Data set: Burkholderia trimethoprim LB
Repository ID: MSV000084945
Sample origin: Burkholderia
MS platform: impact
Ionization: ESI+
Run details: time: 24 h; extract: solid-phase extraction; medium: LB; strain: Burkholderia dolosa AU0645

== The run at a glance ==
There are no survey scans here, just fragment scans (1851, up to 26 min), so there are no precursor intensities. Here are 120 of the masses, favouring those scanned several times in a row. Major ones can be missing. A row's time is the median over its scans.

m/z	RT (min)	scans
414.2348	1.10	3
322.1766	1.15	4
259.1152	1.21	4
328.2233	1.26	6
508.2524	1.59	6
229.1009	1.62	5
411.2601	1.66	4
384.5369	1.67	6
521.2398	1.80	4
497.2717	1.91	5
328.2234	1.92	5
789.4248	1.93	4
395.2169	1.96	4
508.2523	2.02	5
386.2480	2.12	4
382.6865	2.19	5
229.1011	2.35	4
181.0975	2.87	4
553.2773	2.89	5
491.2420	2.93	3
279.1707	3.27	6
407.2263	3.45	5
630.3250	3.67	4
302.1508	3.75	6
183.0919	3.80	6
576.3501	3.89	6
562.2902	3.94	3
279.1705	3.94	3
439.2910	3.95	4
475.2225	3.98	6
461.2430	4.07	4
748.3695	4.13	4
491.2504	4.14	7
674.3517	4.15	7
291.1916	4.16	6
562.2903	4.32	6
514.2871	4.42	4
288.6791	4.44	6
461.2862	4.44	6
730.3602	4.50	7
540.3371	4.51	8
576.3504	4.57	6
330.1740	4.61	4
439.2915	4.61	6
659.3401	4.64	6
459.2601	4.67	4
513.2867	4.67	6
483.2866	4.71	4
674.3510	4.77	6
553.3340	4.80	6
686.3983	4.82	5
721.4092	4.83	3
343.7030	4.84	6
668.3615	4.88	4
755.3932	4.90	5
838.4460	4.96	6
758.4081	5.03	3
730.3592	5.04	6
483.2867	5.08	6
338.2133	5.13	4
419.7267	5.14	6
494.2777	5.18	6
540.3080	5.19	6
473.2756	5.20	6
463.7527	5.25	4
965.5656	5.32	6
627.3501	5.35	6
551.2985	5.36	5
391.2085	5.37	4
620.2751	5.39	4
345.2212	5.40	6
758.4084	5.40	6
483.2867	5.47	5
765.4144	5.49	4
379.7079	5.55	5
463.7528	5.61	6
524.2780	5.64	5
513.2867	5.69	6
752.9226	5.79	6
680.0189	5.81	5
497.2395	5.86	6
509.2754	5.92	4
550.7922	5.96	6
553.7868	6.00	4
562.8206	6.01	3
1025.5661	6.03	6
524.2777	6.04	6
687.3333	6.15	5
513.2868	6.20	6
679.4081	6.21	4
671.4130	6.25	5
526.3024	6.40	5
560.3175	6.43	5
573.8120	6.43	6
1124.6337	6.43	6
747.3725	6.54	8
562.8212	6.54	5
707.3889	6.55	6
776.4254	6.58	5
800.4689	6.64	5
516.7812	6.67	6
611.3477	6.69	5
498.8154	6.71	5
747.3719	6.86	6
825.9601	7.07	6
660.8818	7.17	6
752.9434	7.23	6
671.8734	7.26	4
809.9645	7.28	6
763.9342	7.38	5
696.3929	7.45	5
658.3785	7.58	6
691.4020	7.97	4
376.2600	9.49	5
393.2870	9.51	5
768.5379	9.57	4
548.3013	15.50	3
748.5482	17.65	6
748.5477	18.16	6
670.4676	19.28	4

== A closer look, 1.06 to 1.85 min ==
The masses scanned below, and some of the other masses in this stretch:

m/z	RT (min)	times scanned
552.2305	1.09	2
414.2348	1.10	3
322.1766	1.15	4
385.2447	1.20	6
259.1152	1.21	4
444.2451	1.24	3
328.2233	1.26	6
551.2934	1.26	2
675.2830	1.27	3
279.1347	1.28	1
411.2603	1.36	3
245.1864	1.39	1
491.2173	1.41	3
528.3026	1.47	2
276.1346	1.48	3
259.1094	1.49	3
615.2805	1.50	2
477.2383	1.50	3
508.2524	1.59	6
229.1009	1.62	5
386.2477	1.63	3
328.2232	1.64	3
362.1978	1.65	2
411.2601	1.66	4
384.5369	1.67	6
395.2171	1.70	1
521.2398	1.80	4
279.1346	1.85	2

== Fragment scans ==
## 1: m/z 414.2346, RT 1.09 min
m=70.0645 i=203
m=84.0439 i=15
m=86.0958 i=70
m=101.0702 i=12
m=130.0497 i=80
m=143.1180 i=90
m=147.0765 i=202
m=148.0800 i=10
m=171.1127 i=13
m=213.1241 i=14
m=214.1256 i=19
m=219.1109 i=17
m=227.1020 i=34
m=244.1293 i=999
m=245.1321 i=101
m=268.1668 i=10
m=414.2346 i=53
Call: Likely formula C18H31N5O6 ([M+H]+, ion C18H32N5O6+). Likely class: Polypeptides.
Structure candidates for C18H31N5O6 [M+H]+, most likely first: 6% CC(C)CC(NC(=O)CN)C(=O)N1CCCC1C(=O)NC(CCC(N)=O)C(=O)O (in silico); 5% CCC(C)C(NC(=O)CN)C(=O)N1CCCC1C(=O)NC(CCC(N)=O)C(=O)O (in silico); 89% none of these
Peak formulas, by exact mass: m/z 414.2346 C18H32N5O6+ (precursor); m/z 244.1293 C10H18N3O4+; m/z 147.0765 C5H11N2O3+; m/z 143.1180 C7H15N2O+; m/z 130.0497 C5H8NO3+; m/z 86.0958 C5H12N+; m/z 70.0645 C4H8N+

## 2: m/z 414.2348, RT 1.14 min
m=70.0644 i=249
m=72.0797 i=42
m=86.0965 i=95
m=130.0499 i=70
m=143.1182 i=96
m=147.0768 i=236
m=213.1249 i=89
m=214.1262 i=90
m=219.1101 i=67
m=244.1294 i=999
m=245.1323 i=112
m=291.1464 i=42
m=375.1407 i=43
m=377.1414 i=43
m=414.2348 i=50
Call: Likely formula C18H31N5O6 ([M+H]+, ion C18H32N5O6+). Likely class: Polypeptides.
Structure candidates for C18H31N5O6 [M+H]+, most likely first: 6% CC(C)CC(NC(=O)CN)C(=O)N1CCCC1C(=O)NC(CCC(N)=O)C(=O)O (in silico); 5% CCC(C)C(NC(=O)CN)C(=O)N1CCCC1C(=O)NC(CCC(N)=O)C(=O)O (in silico); 89% none of these
Peak formulas, by exact mass: m/z 414.2348 C18H32N5O6+ (precursor); m/z 244.1294 C10H18N3O4+; m/z 147.0768 C5H11N2O3+; m/z 143.1182 C7H15N2O+; m/z 130.0499 C5H8NO3+; m/z 86.0965 C5H12N+; m/z 70.0644 C4H8N+

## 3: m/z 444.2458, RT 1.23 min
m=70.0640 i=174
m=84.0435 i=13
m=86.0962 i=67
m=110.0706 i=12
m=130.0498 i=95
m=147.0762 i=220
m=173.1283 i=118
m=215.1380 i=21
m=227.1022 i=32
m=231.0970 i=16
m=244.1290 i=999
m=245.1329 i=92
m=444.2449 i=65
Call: Likely formula C19H33N5O7 ([M+H]+, ion C19H34N5O7+).
Structure candidates for C19H33N5O7 [M+H]+, most likely first: 13% CCC(C)C(NC(=O)C(N)CO)C(=O)N1CCCC1C(=O)NC(CCC(N)=O)C(=O)O (in silico); 6% CC(C)CC(NC(=O)C(N)CO)C(=O)N1CCCC1C(=O)NC(CCC(N)=O)C(=O)O (in silico); 81% none of these
Peak formulas, by exact mass: m/z 444.2449 C19H34N5O7+ (precursor); m/z 244.1290 C10H18N3O4+; m/z 173.1283 C8H17N2O2+; m/z 147.0762 C5H11N2O3+; m/z 130.0498 C5H8NO3+; m/z 86.0962 C5H12N+

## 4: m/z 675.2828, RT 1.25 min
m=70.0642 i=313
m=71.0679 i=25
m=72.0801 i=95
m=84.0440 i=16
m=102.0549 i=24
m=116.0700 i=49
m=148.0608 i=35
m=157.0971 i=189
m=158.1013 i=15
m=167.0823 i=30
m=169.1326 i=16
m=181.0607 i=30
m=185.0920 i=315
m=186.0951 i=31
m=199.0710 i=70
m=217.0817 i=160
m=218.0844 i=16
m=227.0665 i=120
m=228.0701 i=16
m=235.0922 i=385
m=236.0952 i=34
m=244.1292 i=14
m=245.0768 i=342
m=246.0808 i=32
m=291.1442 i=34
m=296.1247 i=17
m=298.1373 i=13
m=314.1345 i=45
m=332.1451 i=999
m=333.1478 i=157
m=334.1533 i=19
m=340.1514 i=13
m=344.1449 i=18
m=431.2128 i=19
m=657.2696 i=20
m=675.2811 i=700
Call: Ion formula C27H43N6O14+; adduct and structure open. Likely class: Polypeptides.
Peak formulas, by exact mass: m/z 675.2811 C27H43N6O14+ (precursor); m/z 332.1451 C13H22N3O7+; m/z 314.1345 C13H20N3O6+; m/z 245.0768 C9H13N2O6+; m/z 235.0922 C8H15N2O6+; m/z 217.0817 C8H13N2O5+; m/z 199.0710 C8H11N2O4+; m/z 185.0920 C8H13N2O3+; m/z 157.0971 C7H13N2O2+; m/z 116.0700 C5H10NO2+; m/z 72.0801 C4H10N+; m/z 70.0642 C4H8N+

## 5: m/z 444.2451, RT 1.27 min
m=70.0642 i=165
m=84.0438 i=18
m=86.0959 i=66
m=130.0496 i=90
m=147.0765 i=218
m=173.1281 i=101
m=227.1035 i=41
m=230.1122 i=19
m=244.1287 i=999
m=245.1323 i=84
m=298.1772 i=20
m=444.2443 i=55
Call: Likely formula C19H33N5O7 ([M+H]+, ion C19H34N5O7+).
Structure candidates for C19H33N5O7 [M+H]+, most likely first: 13% CCC(C)C(NC(=O)C(N)CO)C(=O)N1CCCC1C(=O)NC(CCC(N)=O)C(=O)O (in silico); 6% CC(C)CC(NC(=O)C(N)CO)C(=O)N1CCCC1C(=O)NC(CCC(N)=O)C(=O)O (in silico); 81% none of these
Peak formulas, by exact mass: m/z 444.2443 C19H34N5O7+ (precursor); m/z 244.1287 C10H18N3O4+; m/z 173.1281 C8H17N2O2+; m/z 147.0765 C5H11N2O3+; m/z 130.0496 C5H8NO3+; m/z 86.0959 C5H12N+; m/z 70.0642 C4H8N+

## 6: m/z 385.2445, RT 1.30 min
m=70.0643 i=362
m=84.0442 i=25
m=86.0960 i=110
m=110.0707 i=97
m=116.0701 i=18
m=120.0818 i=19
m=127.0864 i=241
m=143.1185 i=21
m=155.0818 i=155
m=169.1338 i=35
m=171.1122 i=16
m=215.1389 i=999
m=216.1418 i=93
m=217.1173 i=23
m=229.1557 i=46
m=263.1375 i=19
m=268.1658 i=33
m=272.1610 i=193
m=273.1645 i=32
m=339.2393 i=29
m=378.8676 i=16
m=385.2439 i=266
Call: Likely formula C18H32N4O5 ([M+H]+, ion C18H33N4O5+). Likely class: Polypeptides.
Structure candidates for C18H32N4O5 [M+H]+, most likely first: 11% CC(C)CC(N)C(=O)NCC(=O)N1CCCC1C(=O)NC(C(=O)O)C(C)C (in silico); 9% CCC(C)C(N)C(=O)NCC(=O)N1CCCC1C(=O)NC(C(=O)O)C(C)C (in silico); 80% none of these
Peak formulas, by exact mass: m/z 385.2439 C18H33N4O5+ (precursor); m/z 272.1610 C12H22N3O4+; m/z 215.1389 C10H19N2O3+; m/z 155.0818 C7H11N2O2+; m/z 127.0864 C6H11N2O+; m/z 110.0707 C5H8N3+; m/z 86.0960 C5H12N+; m/z 70.0643 C4H8N+

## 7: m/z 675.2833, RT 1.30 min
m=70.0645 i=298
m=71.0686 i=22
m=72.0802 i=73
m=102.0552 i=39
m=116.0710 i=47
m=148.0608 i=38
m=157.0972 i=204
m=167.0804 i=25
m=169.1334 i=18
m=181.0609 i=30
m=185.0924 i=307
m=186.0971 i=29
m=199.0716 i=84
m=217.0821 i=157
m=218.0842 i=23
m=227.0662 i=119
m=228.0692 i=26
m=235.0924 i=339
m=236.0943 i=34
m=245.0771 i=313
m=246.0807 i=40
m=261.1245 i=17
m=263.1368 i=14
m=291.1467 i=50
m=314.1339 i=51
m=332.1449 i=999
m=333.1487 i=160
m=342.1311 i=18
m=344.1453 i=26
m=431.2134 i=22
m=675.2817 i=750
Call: Ion formula C27H43N6O14+; adduct and structure open. Likely class: Polypeptides.
Peak formulas, by exact mass: m/z 675.2817 C27H43N6O14+ (precursor); m/z 332.1449 C13H22N3O7+; m/z 314.1339 C13H20N3O6+; m/z 235.0924 C8H15N2O6+; m/z 227.0662 C9H11N2O5+; m/z 185.0924 C8H13N2O3+; m/z 157.0972 C7H13N2O2+; m/z 116.0710 C5H10NO2+; m/z 72.0802 C4H10N+; m/z 70.0645 C4H8N+

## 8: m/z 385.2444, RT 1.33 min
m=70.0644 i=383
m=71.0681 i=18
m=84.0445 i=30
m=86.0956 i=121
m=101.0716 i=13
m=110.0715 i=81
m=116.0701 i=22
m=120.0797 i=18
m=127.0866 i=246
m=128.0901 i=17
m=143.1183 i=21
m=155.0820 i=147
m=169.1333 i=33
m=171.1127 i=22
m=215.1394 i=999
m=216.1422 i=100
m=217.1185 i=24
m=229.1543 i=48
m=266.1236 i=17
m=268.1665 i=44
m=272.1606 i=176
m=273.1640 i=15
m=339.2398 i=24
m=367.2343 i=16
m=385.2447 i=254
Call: Likely formula C18H32N4O5 ([M+H]+, ion C18H33N4O5+). Likely class: Polypeptides.
Structure candidates for C18H32N4O5 [M+H]+, most likely first: 11% CC(C)CC(N)C(=O)NCC(=O)N1CCCC1C(=O)NC(C(=O)O)C(C)C (in silico); 9% CCC(C)C(N)C(=O)NCC(=O)N1CCCC1C(=O)NC(C(=O)O)C(C)C (in silico); 80% none of these
Peak formulas, by exact mass: m/z 385.2447 C18H33N4O5+ (precursor); m/z 272.1606 C12H22N3O4+; m/z 229.1543 C11H21N2O3+; m/z 215.1394 C10H19N2O3+; m/z 155.0820 C7H11N2O2+; m/z 127.0866 C6H11N2O+; m/z 110.0715 C5H8N3+; m/z 86.0956 C5H12N+; m/z 70.0644 C4H8N+

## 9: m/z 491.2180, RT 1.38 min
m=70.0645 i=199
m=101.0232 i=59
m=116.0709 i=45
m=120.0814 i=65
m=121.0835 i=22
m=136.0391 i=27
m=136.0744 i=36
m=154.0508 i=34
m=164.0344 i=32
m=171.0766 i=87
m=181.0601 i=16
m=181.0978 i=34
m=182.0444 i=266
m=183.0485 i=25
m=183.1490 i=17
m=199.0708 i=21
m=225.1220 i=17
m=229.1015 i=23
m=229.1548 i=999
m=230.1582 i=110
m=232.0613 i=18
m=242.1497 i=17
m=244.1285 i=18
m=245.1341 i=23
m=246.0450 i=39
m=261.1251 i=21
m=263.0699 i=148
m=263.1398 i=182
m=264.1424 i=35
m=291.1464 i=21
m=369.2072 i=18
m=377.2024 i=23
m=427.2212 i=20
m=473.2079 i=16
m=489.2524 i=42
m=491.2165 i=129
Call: Likely formula C20H34N4O8S ([M+H]+, ion C20H35N4O8S+). Likely class: Polypeptides.
Peak formulas, by exact mass: m/z 491.2165 C20H35N4O8S+ (precursor); m/z 263.1398 C14H19N2O3+; m/z 229.1548 C11H21N2O3+; m/z 182.0444 C8H8NO4+; m/z 171.0766 C7H11N2O3+; m/z 120.0814 C8H10N+; m/z 116.0709 C5H10NO2+; m/z 101.0232 C4H5O3+; m/z 70.0645 C4H8N+

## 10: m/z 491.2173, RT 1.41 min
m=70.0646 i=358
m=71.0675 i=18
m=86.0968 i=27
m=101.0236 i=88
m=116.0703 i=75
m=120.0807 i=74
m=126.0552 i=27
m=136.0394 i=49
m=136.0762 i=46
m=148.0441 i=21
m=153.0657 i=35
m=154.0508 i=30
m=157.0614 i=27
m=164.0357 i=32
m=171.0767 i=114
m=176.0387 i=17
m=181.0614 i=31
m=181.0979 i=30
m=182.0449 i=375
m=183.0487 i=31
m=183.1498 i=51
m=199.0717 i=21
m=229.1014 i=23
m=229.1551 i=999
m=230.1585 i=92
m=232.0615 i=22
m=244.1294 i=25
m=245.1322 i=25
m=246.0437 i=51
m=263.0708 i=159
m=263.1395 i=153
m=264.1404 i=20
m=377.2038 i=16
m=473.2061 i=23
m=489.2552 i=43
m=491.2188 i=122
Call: Likely formula C20H34N4O8S ([M+H]+, ion C20H35N4O8S+). Likely class: Polypeptides.
Peak formulas, by exact mass: m/z 491.2188 C20H35N4O8S+ (precursor); m/z 263.1395 C14H19N2O3+; m/z 263.0708 C17H11O3+; m/z 246.0437 C9H12NO5S+; m/z 229.1551 C11H21N2O3+; m/z 183.1498 C10H19N2O+; m/z 182.0449 C8H8NO4+; m/z 171.0767 C7H11N2O3+; m/z 136.0762 C8H10NO+; m/z 136.0394 C7H6NO2+; m/z 120.0807 C8H10N+; m/z 116.0703 C5H10NO2+; m/z 101.0236 C4H5O3+; m/z 70.0646 C4H8N+

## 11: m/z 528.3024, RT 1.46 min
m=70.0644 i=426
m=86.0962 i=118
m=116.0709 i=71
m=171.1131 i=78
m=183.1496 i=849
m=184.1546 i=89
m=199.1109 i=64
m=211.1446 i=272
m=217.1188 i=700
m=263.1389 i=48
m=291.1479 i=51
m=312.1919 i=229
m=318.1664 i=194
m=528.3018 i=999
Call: Likely formula C24H41N5O8 ([M+H]+, ion C24H42N5O8+). Likely class: Polypeptides.
Structure candidates for C24H41N5O8 [M+H]+, most likely first: 7% CCC(C)C(NC(=O)C1CCCN1)C(=O)NC(C(=O)N1CCCC1C(=O)NC(C(=O)O)C(C)O)C(C)O (in silico); 3% CC(C)CC(NC(=O)C1CCCN1)C(=O)NC(C(=O)N1CCCC1C(=O)NC(C(=O)O)C(C)O)C(C)O (in silico); 90% none of these
Peak formulas, by exact mass: m/z 528.3018 C24H42N5O8+ (precursor); m/z 318.1664 C13H24N3O6+; m/z 312.1919 C15H26N3O4+; m/z 263.1389 C14H19N2O3+; m/z 217.1188 C9H17N2O4+; m/z 211.1446 C11H19N2O2+; m/z 199.1109 C14H15O+; m/z 183.1496 C10H19N2O+; m/z 171.1131 C8H15N2O2+; m/z 116.0709 C5H10NO2+; m/z 86.0962 C5H12N+; m/z 70.0644 C4H8N+

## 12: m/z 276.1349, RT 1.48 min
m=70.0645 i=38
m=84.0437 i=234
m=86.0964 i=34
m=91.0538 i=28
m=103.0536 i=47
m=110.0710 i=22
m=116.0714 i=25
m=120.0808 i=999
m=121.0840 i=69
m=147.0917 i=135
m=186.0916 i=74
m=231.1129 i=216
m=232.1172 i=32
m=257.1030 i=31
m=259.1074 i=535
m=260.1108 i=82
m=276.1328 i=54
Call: Ion formula C14H18N3O3+; adduct and structure open. Likely class: Carboxylic acids and derivatives.
Peak formulas, by exact mass: m/z 276.1328 C14H18N3O3+ (precursor); m/z 259.1074 C14H15N2O3+; m/z 231.1129 C13H15N2O2+; m/z 186.0916 C12H12NO+; m/z 147.0917 C9H11N2+; m/z 120.0808 C8H10N+; m/z 103.0536 C8H7+; m/z 84.0437 C4H6NO+

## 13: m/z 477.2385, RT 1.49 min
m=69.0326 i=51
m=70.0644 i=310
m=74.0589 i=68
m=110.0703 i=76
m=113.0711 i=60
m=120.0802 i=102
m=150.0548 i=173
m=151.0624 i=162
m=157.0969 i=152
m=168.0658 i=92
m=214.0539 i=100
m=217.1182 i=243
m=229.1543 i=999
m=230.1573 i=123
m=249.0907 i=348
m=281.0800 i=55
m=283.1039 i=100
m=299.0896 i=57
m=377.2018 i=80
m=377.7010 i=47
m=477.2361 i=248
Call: Likely formula C20H36N4O7S ([M+H]+, ion C20H37N4O7S+).
Peak formulas, by exact mass: m/z 477.2361 C20H37N4O7S+ (precursor); m/z 299.0896 C9H19N2O7S+; m/z 283.1039 C11H15N4O5+; m/z 281.0800 C9H17N2O6S+; m/z 229.1543 C11H21N2O3+; m/z 217.1182 C9H17N2O4+; m/z 168.0658 C8H10NO3+; m/z 157.0969 C7H13N2O2+; m/z 151.0624 C8H9NO2+•; m/z 150.0548 C8H8NO2+; m/z 120.0802 C8H10N+; m/z 113.0711 C5H9N2O+; m/z 110.0703 C5H8N3+; m/z 70.0644 C4H8N+; m/z 69.0326 C4H5O+

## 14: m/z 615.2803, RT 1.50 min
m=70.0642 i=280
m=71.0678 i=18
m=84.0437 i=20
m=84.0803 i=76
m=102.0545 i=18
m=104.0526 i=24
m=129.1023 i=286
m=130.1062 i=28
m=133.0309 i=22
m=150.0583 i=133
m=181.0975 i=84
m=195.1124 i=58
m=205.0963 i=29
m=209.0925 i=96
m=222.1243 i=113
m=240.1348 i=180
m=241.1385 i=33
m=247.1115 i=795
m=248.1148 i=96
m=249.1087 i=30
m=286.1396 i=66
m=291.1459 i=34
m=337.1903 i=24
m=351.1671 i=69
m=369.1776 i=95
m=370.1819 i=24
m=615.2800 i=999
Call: Likely formula C26H42N6O9S ([M+H]+, ion C26H43N6O9S+). Likely class: Polypeptides.
Structure candidates for C26H42N6O9S [M+H]+, most likely first: 21% CSCCC(NC(=O)C1CCCN1C(=O)C(CCC(=O)O)NC(=O)C(CCCCN)NC(=O)C1CCC(=O)N1)C(=O)O (in silico); 79% none of these
Peak formulas, by exact mass: m/z 615.2800 C26H43N6O9S+ (precursor); m/z 369.1776 C16H25N4O6+; m/z 286.1396 C12H20N3O5+; m/z 240.1348 C11H18N3O3+; m/z 222.1243 C11H16N3O2+; m/z 209.0925 C10H13N2O3+; m/z 195.1124 C10H15N2O2+; m/z 181.0975 C9H13N2O2+; m/z 150.0583 C5H12NO2S+; m/z 129.1023 C6H13N2O+; m/z 84.0803 C5H10N+; m/z 70.0642 C4H8N+

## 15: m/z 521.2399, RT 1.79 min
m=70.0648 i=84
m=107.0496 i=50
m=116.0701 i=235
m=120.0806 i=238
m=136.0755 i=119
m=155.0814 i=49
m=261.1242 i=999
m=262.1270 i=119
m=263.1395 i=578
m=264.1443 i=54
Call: Ion formula C28H33N4O6+; adduct and structure open. Likely class: Carboxylic acids and derivatives.
Peak formulas, by exact mass: m/z 263.1395 C14H19N2O3+; m/z 261.1242 C14H17N2O3+; m/z 155.0814 C7H11N2O2+; m/z 136.0755 C8H10NO+; m/z 120.0806 C8H10N+; m/z 116.0701 C5H10NO2+; m/z 107.0496 C7H7O+; m/z 70.0648 C4H8N+

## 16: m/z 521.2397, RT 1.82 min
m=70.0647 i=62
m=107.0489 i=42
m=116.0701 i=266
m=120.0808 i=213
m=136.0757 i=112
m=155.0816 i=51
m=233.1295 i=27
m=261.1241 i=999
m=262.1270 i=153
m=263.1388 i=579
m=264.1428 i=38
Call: Ion formula C28H33N4O6+; adduct and structure open. Likely class: Carboxylic acids and derivatives.
Peak formulas, by exact mass: m/z 263.1388 C14H19N2O3+; m/z 261.1241 C14H17N2O3+; m/z 155.0816 C7H11N2O2+; m/z 136.0757 C8H10NO+; m/z 120.0808 C8H10N+; m/z 116.0701 C5H10NO2+; m/z 107.0489 C7H7O+; m/z 70.0647 C4H8N+

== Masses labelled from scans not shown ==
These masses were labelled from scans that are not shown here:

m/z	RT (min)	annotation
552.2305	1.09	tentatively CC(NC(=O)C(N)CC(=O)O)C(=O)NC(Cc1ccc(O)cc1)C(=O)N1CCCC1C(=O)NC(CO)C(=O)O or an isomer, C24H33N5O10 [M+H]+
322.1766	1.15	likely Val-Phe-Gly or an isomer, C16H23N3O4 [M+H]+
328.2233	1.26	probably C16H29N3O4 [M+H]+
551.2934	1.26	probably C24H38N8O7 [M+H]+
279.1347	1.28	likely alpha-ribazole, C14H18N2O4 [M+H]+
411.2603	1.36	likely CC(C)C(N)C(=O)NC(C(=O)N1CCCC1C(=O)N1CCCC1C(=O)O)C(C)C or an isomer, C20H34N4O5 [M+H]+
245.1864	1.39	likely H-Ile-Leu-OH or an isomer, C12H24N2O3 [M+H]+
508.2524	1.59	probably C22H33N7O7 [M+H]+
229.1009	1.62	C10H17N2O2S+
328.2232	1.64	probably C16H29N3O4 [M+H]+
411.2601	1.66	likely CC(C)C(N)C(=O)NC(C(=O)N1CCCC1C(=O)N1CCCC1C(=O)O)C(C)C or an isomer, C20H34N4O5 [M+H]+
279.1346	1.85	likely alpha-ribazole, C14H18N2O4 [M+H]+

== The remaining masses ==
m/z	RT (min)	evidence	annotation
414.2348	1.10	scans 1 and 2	probably C18H31N5O6 [M+H]+
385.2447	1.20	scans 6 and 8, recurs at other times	probably C18H32N4O5 [M+H]+ (perhaps background, or a peak's tail)
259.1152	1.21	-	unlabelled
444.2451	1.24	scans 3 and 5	probably C19H33N5O7 [M+H]+
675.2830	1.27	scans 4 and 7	C27H43N6O14+
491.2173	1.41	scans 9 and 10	probably C20H34N4O8S [M+H]+
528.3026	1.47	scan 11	probably C24H41N5O8 [M+H]+
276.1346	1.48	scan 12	C14H18N3O3+
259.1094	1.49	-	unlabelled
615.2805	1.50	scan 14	probably C26H42N6O9S [M+H]+
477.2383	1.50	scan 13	probably C20H36N4O7S [M+H]+
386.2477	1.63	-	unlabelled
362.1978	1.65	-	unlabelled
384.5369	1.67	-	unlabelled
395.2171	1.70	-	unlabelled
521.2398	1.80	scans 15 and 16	C28H33N4O6+